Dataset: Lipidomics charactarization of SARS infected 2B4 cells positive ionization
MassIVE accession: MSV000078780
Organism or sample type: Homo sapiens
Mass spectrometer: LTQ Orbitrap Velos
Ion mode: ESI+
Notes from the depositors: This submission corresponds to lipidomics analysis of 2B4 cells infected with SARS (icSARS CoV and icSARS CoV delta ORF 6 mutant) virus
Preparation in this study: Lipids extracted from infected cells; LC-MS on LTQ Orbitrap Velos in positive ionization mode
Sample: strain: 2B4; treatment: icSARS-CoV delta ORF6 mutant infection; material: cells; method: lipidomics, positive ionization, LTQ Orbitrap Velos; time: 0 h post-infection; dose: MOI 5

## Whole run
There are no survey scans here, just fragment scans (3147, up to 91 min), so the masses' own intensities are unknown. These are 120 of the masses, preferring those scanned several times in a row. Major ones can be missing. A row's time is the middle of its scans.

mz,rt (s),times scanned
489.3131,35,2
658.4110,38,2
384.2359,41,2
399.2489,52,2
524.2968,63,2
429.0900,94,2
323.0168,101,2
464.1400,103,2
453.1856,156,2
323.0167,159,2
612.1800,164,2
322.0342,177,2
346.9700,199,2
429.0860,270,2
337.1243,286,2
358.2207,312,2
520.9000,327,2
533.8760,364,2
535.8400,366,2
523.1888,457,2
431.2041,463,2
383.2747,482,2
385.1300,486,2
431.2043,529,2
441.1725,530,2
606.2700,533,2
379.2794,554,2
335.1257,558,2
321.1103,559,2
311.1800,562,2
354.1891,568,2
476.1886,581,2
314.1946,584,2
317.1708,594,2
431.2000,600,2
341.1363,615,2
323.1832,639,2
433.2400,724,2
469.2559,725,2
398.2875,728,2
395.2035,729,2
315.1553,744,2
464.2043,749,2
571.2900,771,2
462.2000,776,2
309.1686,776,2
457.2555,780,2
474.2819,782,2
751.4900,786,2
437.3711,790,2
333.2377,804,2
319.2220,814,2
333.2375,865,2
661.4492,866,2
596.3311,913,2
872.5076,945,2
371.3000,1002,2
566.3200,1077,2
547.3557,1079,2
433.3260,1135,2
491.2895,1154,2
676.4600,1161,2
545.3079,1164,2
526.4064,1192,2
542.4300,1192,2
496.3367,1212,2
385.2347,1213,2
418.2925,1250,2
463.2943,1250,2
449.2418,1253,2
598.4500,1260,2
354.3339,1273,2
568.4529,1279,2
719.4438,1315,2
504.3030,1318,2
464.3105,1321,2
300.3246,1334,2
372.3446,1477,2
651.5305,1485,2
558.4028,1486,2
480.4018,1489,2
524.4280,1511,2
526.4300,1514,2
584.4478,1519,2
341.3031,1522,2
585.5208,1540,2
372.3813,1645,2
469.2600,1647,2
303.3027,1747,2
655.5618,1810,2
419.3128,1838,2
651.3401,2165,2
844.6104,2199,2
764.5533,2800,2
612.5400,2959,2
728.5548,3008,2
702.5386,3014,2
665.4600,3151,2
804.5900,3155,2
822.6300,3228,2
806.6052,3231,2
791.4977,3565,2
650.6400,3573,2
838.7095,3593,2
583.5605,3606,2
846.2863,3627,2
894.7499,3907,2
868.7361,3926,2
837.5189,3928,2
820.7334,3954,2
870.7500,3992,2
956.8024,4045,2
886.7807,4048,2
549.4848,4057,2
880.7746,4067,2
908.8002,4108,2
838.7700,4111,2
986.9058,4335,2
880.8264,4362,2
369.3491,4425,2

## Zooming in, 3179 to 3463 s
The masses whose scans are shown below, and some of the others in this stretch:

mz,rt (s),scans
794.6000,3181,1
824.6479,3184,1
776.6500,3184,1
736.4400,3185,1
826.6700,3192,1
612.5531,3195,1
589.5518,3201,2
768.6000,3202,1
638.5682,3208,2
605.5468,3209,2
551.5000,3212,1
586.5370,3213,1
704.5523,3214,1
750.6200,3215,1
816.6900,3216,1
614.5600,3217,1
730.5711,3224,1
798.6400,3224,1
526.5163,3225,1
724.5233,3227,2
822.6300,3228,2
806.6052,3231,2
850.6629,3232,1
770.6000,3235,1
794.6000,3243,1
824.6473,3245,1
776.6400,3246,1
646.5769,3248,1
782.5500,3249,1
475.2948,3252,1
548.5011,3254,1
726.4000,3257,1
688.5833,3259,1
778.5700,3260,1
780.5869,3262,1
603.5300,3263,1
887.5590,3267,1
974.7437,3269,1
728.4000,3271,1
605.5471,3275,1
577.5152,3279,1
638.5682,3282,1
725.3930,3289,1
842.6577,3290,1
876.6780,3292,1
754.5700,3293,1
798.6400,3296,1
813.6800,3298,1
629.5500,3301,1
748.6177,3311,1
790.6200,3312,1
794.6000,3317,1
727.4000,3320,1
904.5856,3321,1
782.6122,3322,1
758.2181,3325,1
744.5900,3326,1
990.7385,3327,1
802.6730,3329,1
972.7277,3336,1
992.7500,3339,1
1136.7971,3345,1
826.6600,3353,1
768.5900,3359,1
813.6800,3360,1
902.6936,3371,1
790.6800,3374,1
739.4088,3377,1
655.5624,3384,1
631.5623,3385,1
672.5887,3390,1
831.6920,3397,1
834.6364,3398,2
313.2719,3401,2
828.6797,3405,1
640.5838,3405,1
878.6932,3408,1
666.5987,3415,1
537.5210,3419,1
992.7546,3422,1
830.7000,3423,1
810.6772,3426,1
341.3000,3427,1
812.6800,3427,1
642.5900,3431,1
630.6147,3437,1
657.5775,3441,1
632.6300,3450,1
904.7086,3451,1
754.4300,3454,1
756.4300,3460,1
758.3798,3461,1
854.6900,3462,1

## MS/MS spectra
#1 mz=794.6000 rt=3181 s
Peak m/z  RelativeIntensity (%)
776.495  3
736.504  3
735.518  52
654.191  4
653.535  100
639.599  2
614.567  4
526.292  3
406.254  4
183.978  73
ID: Tentative composition C46H85NO7P+. Class: Glycerophospholipids. This scan alone may not settle the call.

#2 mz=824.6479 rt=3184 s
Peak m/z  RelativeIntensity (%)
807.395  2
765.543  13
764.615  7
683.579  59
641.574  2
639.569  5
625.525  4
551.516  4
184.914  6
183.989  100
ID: Tentative composition C48H91NO7P+.

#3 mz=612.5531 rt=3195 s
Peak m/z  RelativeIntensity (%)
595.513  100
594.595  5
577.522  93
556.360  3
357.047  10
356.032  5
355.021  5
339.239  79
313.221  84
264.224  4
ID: Tentative composition C37H74NO5+. This scan alone may not settle the call.

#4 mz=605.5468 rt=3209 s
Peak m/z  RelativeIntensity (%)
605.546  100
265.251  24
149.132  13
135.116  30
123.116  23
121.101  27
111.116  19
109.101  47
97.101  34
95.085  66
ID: C39H73O4+; most likely C39H74O5 as [M+H-H2O]+. No structure assigned. Class: Glycerolipids.
Peak assignments: m/z 605.546 C39H73O4+ precursor; m/z 265.251 C18H33O+; m/z 149.132 C11H17+; m/z 135.116 C10H15+; m/z 123.116 C9H15+; m/z 121.101 C9H13+; m/z 111.116 C8H15+; m/z 109.101 C8H13+; m/z 97.101 C7H13+; m/z 95.085 C7H11+

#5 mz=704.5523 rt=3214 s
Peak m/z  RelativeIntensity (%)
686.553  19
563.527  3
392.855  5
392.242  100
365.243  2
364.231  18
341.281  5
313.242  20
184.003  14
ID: Tentative composition C39H79NO7P+. This scan alone may not settle the call. Much of the strong signal is not assigned to this ion.

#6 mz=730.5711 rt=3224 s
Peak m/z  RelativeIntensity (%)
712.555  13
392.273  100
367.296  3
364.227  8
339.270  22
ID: Ion formula C41H81NO7P+; adduct and structure open. This scan alone may not settle the call.

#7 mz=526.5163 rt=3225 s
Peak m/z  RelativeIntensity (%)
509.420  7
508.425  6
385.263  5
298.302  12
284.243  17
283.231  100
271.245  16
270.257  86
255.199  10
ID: Tentative composition C33H68NO3+. This scan alone may not settle the call.

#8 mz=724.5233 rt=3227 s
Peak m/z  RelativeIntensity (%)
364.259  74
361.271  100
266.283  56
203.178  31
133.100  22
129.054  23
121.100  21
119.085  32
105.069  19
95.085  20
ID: Ion formula C41H75NO7P+; adduct and structure open. Class: Glycerophospholipids.
Peak assignments: m/z 364.259 C18H39NO4P+; m/z 361.271 C23H37O3+; m/z 266.283 C18H36N+; m/z 203.178 C15H23+; m/z 133.100 C10H13+; m/z 129.054 C6H9O3+; m/z 121.100 C9H13+; m/z 119.085 C9H11+; m/z 105.069 C8H9+; m/z 95.085 C7H11+

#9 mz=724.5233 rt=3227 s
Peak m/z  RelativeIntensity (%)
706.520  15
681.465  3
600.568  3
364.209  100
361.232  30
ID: Ion formula C41H75NO7P+; adduct and structure open. This scan alone may not settle the call.

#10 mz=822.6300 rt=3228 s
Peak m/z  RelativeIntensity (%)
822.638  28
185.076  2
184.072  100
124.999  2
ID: C48H89NO7P+; most likely C48H88NO7P as [M+H]+. No structure assigned. Class: Glycerophospholipids.
Peak assignments: m/z 822.638 C48H89NO7P+ precursor; m/z 184.072 C5H15NO4P+

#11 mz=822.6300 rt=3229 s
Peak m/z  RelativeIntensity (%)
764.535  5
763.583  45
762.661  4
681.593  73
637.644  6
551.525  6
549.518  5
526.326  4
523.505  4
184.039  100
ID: C48H89NO7P+; most likely C48H88NO7P as [M+H]+. No structure assigned. Class: Glycerophospholipids. This scan alone may not settle the call.
Peak assignments: m/z 763.583 C45H82NO6P+•; m/z 681.593 C42H82O4P+; m/z 637.644 C42H85O3+; m/z 523.505 C34H67O3+; m/z 184.039 C11H6NO2+

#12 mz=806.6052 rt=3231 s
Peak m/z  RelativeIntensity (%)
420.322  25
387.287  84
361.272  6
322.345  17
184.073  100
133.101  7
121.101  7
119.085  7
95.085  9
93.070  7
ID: Ion formula C47H85NO7P+; adduct and structure open. Class: Glycerophospholipids.
Peak assignments: m/z 420.322 C22H47NO4P+; m/z 387.287 C25H39O3+; m/z 361.272 C23H37O3+; m/z 322.345 C22H44N+; m/z 184.073 C5H15NO4P+; m/z 133.101 C10H13+; m/z 121.101 C9H13+; m/z 119.085 C9H11+; m/z 95.085 C7H11+; m/z 93.070 C7H9+

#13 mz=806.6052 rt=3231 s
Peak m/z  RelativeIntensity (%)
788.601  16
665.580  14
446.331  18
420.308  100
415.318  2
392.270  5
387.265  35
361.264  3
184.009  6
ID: C47H85NO7P+; most likely C47H84NO7P as [M+H]+. No structure assigned. Class: Glycerophospholipids. This scan alone may not settle the call.
Peak assignments: m/z 420.308 C25H42NO4+

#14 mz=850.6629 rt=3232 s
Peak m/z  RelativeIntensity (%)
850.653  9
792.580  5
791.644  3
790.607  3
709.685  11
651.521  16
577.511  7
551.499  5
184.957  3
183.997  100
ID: Tentative composition C50H93NO7P+. This scan alone may not settle the call. Much of the strong signal is not assigned to this ion.

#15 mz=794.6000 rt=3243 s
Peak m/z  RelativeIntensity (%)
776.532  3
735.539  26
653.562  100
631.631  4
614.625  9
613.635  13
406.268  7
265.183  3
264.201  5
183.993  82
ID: Tentative composition C46H85NO7P+. This scan alone may not settle the call.

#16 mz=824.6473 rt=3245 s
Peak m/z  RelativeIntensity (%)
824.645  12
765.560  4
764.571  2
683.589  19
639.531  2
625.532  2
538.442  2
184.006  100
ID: Tentative composition C48H91NO7P+. This scan alone may not settle the call.

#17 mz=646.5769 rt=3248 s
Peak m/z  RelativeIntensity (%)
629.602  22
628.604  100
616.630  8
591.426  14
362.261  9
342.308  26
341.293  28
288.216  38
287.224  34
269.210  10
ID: Tentative composition C41H76NO4+. This scan alone may not settle the call. Much of the strong signal is not assigned to this ion.

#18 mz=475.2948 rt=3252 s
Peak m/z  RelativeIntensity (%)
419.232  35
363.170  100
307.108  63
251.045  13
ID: C28H44O4P+; most likely C28H43O4P as [M+H]+. No structure assigned. Class: Organic phosphoric acids and derivatives.
Peak assignments: m/z 419.232 C24H36O4P+ (loss of C4H8); m/z 363.170 C20H28O4P+; m/z 307.108 C16H20O4P+; m/z 251.045 C12H12O4P+
Candidates for C28H43O4P [M+H]+, with the chance of each: 36% bis(2,4-ditert-butylphenyl) hydrogen phosphate, CC(C)(C)c1ccc(OP(=O)(O)Oc2ccc(C(C)(C)C)cc2C(C)(C)C)c(C(C)(C)C)c1; 64% something else

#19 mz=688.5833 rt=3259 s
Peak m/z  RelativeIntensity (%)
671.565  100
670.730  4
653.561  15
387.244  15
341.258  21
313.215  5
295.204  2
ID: Tentative composition C43H78NO5+.

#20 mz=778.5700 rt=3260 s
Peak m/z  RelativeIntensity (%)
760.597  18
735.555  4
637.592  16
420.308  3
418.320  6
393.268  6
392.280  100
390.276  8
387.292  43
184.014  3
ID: Tentative composition C45H81NO7P+.
Peak assignments: m/z 637.592 C44H77O2+

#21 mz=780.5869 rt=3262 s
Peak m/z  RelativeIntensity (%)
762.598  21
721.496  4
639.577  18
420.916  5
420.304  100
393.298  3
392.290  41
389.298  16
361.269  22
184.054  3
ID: Tentative composition C45H83NO7P+.

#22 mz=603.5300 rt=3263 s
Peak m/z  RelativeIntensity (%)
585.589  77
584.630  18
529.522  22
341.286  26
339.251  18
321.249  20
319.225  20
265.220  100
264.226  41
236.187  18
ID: Tentative composition C39H71O4+. This scan alone may not settle the call. Much of the strong signal is not assigned to this ion.

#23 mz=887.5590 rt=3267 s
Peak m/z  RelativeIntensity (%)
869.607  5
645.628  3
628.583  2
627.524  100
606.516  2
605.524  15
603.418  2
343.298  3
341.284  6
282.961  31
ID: Tentative composition C47H84O13P+. This ion alone may not settle the call.

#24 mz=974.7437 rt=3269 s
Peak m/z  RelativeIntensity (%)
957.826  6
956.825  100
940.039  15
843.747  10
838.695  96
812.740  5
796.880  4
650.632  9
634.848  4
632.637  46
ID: Tentative composition C54H104NO13+.

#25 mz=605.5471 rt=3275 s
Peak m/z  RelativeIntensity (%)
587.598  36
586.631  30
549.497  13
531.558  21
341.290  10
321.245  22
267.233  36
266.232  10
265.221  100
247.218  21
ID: Ion formula C39H73O4+; adduct and structure open. This scan alone may not settle the call.

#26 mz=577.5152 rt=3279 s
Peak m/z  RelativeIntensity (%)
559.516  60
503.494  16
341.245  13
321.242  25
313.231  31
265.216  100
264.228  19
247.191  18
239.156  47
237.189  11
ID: Ion formula C37H69O4+; adduct and structure open. This scan alone may not settle the call.

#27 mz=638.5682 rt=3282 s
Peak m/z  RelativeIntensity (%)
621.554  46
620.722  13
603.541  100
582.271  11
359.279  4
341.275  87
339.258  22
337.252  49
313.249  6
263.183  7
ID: Tentative composition C39H76NO5+. Much of the strong signal is not assigned to this ion.

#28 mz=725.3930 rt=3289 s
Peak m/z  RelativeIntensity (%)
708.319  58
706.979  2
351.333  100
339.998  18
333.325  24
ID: Tentative composition C38H58N2NaO10+.
Peak assignments: m/z 351.333 C20H44N2NaO+; m/z 333.325 C22H41N2+

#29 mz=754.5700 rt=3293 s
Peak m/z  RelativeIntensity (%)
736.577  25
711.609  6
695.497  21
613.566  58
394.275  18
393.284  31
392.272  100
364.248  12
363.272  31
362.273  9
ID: Tentative composition C43H81NO7P+. This scan alone may not settle the call.

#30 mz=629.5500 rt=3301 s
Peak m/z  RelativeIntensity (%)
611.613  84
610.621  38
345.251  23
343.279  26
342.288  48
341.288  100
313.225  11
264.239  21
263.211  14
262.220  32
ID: Tentative composition C41H73O4+. This scan alone may not settle the call. Much of the strong signal is not assigned to this ion.

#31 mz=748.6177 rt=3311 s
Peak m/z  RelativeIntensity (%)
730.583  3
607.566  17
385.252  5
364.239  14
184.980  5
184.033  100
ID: Tentative composition C42H87NO7P+. This scan alone may not settle the call. Much of the strong signal is not assigned to this ion.

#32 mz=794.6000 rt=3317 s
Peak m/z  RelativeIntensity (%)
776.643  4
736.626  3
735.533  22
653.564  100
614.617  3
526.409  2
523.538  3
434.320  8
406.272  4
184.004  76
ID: Tentative composition C46H85NO7P+. This scan alone may not settle the call.

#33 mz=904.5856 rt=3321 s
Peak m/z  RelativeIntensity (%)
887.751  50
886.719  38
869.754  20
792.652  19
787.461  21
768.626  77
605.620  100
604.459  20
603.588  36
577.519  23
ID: Tentative composition C47H87NO13P+.
Peak assignments: m/z 787.461 C40H70NO12P+•; m/z 605.620 C41H81O2+; m/z 604.459 C37H65O4P+•

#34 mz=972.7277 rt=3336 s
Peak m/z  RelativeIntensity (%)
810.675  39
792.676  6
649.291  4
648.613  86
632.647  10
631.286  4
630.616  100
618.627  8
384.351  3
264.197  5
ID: [M+H]+ of Hex2Cer 42:2;O2, C54H101NO13.
Peak assignments: m/z 810.675 C48H92NO8+; m/z 630.616 C42H80NO2+

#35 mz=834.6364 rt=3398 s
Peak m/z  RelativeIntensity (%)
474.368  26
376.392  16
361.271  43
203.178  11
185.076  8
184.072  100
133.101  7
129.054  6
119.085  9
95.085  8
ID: Ion formula C49H89NO7P+; adduct and structure open. Class: Glycerophospholipids.
Peak assignments: m/z 474.368 C26H53NO4P+; m/z 376.392 C26H50N+; m/z 361.271 C23H37O3+; m/z 203.178 C15H23+; m/z 184.072 C5H15NO4P+; m/z 133.101 C10H13+; m/z 129.054 C6H9O3+; m/z 119.085 C9H11+; m/z 95.085 C7H11+

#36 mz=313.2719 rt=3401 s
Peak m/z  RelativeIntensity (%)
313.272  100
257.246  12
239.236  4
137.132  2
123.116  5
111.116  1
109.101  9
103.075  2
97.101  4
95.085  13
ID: Ion formula C19H37O3+; adduct and structure open. Class: Glycerolipids.
Peak assignments: m/z 313.272 C19H37O3+ precursor; m/z 257.246 C16H33O2+ (loss of C3H4O); m/z 239.236 C16H31O+ (loss of C3H6O2); m/z 137.132 C10H17+; m/z 123.116 C9H15+; m/z 111.116 C8H15+; m/z 109.101 C8H13+; m/z 103.075 C5H11O2+; m/z 97.101 C7H13+; m/z 95.085 C7H11+

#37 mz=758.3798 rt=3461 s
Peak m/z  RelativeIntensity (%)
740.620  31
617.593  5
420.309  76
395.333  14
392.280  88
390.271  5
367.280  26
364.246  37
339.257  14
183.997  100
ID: Level 4: C41H49F2N7O5 | [M+H]+.

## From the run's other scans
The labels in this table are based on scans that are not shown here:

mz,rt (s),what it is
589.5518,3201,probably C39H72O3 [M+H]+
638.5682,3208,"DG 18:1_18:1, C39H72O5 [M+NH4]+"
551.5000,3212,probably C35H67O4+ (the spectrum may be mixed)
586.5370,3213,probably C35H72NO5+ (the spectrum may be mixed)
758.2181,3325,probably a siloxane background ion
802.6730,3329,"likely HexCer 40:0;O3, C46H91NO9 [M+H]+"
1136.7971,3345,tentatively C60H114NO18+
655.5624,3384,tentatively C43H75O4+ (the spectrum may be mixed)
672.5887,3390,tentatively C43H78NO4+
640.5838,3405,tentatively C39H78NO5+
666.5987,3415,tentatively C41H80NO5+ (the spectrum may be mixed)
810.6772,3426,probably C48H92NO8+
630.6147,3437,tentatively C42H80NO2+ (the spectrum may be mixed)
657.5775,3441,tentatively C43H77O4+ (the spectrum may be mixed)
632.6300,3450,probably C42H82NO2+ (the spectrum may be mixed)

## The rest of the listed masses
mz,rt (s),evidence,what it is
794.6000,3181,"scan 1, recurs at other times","tentatively C46H85NO7P+ (perhaps background, or a peak's tail)"
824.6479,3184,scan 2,tentatively C48H91NO7P+
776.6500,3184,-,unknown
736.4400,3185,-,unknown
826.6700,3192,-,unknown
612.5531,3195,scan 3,tentatively C37H74NO5+
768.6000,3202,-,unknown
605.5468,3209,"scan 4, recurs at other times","probably C39H74O5 [M+H-H2O]+ (perhaps background, or a peak's tail)"
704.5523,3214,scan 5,tentatively C39H79NO7P+ (the spectrum may be mixed)
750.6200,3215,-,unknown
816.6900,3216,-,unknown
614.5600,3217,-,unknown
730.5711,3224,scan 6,probably C41H81NO7P+
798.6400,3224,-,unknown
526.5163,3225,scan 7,tentatively C33H68NO3+
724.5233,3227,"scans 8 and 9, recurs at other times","C41H75NO7P+ (perhaps background, or a peak's tail)"
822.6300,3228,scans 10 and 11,probably C48H88NO7P [M+H]+
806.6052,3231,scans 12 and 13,probably C47H84NO7P [M+H]+
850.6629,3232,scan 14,tentatively C50H93NO7P+ (the spectrum may be mixed)
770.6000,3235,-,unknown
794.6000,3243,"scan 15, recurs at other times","tentatively C46H85NO7P+ (perhaps background, or a peak's tail)"
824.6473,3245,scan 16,tentatively C48H91NO7P+
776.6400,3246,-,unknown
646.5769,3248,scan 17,tentatively C41H76NO4+ (the spectrum may be mixed)
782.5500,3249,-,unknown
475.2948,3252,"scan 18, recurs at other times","probably C28H43O4P [M+H]+ (perhaps background, or a peak's tail)"
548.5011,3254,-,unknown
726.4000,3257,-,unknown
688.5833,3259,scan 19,tentatively C43H78NO5+
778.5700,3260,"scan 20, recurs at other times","tentatively C45H81NO7P+ (perhaps background, or a peak's tail)"
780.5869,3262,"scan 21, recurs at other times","tentatively C45H83NO7P+ (perhaps background, or a peak's tail)"
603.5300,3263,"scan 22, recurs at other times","tentatively C39H71O4+ (the spectrum may be mixed) (perhaps background, or a peak's tail)"
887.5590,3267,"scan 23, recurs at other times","tentatively C47H84O13P+ (perhaps background, or a peak's tail)"
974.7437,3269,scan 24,tentatively C54H104NO13+
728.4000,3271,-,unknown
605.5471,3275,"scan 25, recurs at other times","probably C39H73O4+ (perhaps background, or a peak's tail)"
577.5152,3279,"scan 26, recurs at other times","probably C37H69O4+ (perhaps background, or a peak's tail)"
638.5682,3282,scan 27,tentatively C39H76NO5+ (the spectrum may be mixed)
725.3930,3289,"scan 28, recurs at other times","tentatively C38H58N2NaO10+ (perhaps background, or a peak's tail)"
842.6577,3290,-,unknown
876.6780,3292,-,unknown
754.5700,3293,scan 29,tentatively C43H81NO7P+
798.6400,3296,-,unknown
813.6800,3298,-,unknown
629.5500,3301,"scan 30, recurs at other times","tentatively C41H73O4+ (the spectrum may be mixed) (perhaps background, or a peak's tail)"
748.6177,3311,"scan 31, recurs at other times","tentatively C42H87NO7P+ (the spectrum may be mixed) (perhaps background, or a peak's tail)"
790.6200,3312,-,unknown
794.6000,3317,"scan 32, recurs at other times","tentatively C46H85NO7P+ (perhaps background, or a peak's tail)"
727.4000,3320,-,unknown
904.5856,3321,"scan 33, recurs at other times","tentatively C47H87NO13P+ (perhaps background, or a peak's tail)"
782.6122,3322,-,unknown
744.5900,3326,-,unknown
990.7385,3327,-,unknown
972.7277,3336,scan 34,"Hex2Cer 42:2;O2, C54H101NO13 [M+H]+"
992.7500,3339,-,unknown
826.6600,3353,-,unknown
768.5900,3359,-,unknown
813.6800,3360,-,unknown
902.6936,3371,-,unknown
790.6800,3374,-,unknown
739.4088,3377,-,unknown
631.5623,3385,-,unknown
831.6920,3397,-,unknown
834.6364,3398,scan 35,C49H89NO7P+
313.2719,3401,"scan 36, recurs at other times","C19H37O3+ (perhaps background, or a peak's tail)"
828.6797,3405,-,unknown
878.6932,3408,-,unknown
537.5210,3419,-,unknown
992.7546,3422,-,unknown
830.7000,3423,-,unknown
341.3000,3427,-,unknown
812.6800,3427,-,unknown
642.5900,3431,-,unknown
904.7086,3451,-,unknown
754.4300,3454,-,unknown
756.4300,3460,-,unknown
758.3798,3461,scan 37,probably C41H49F2N7O5 [M+H]+
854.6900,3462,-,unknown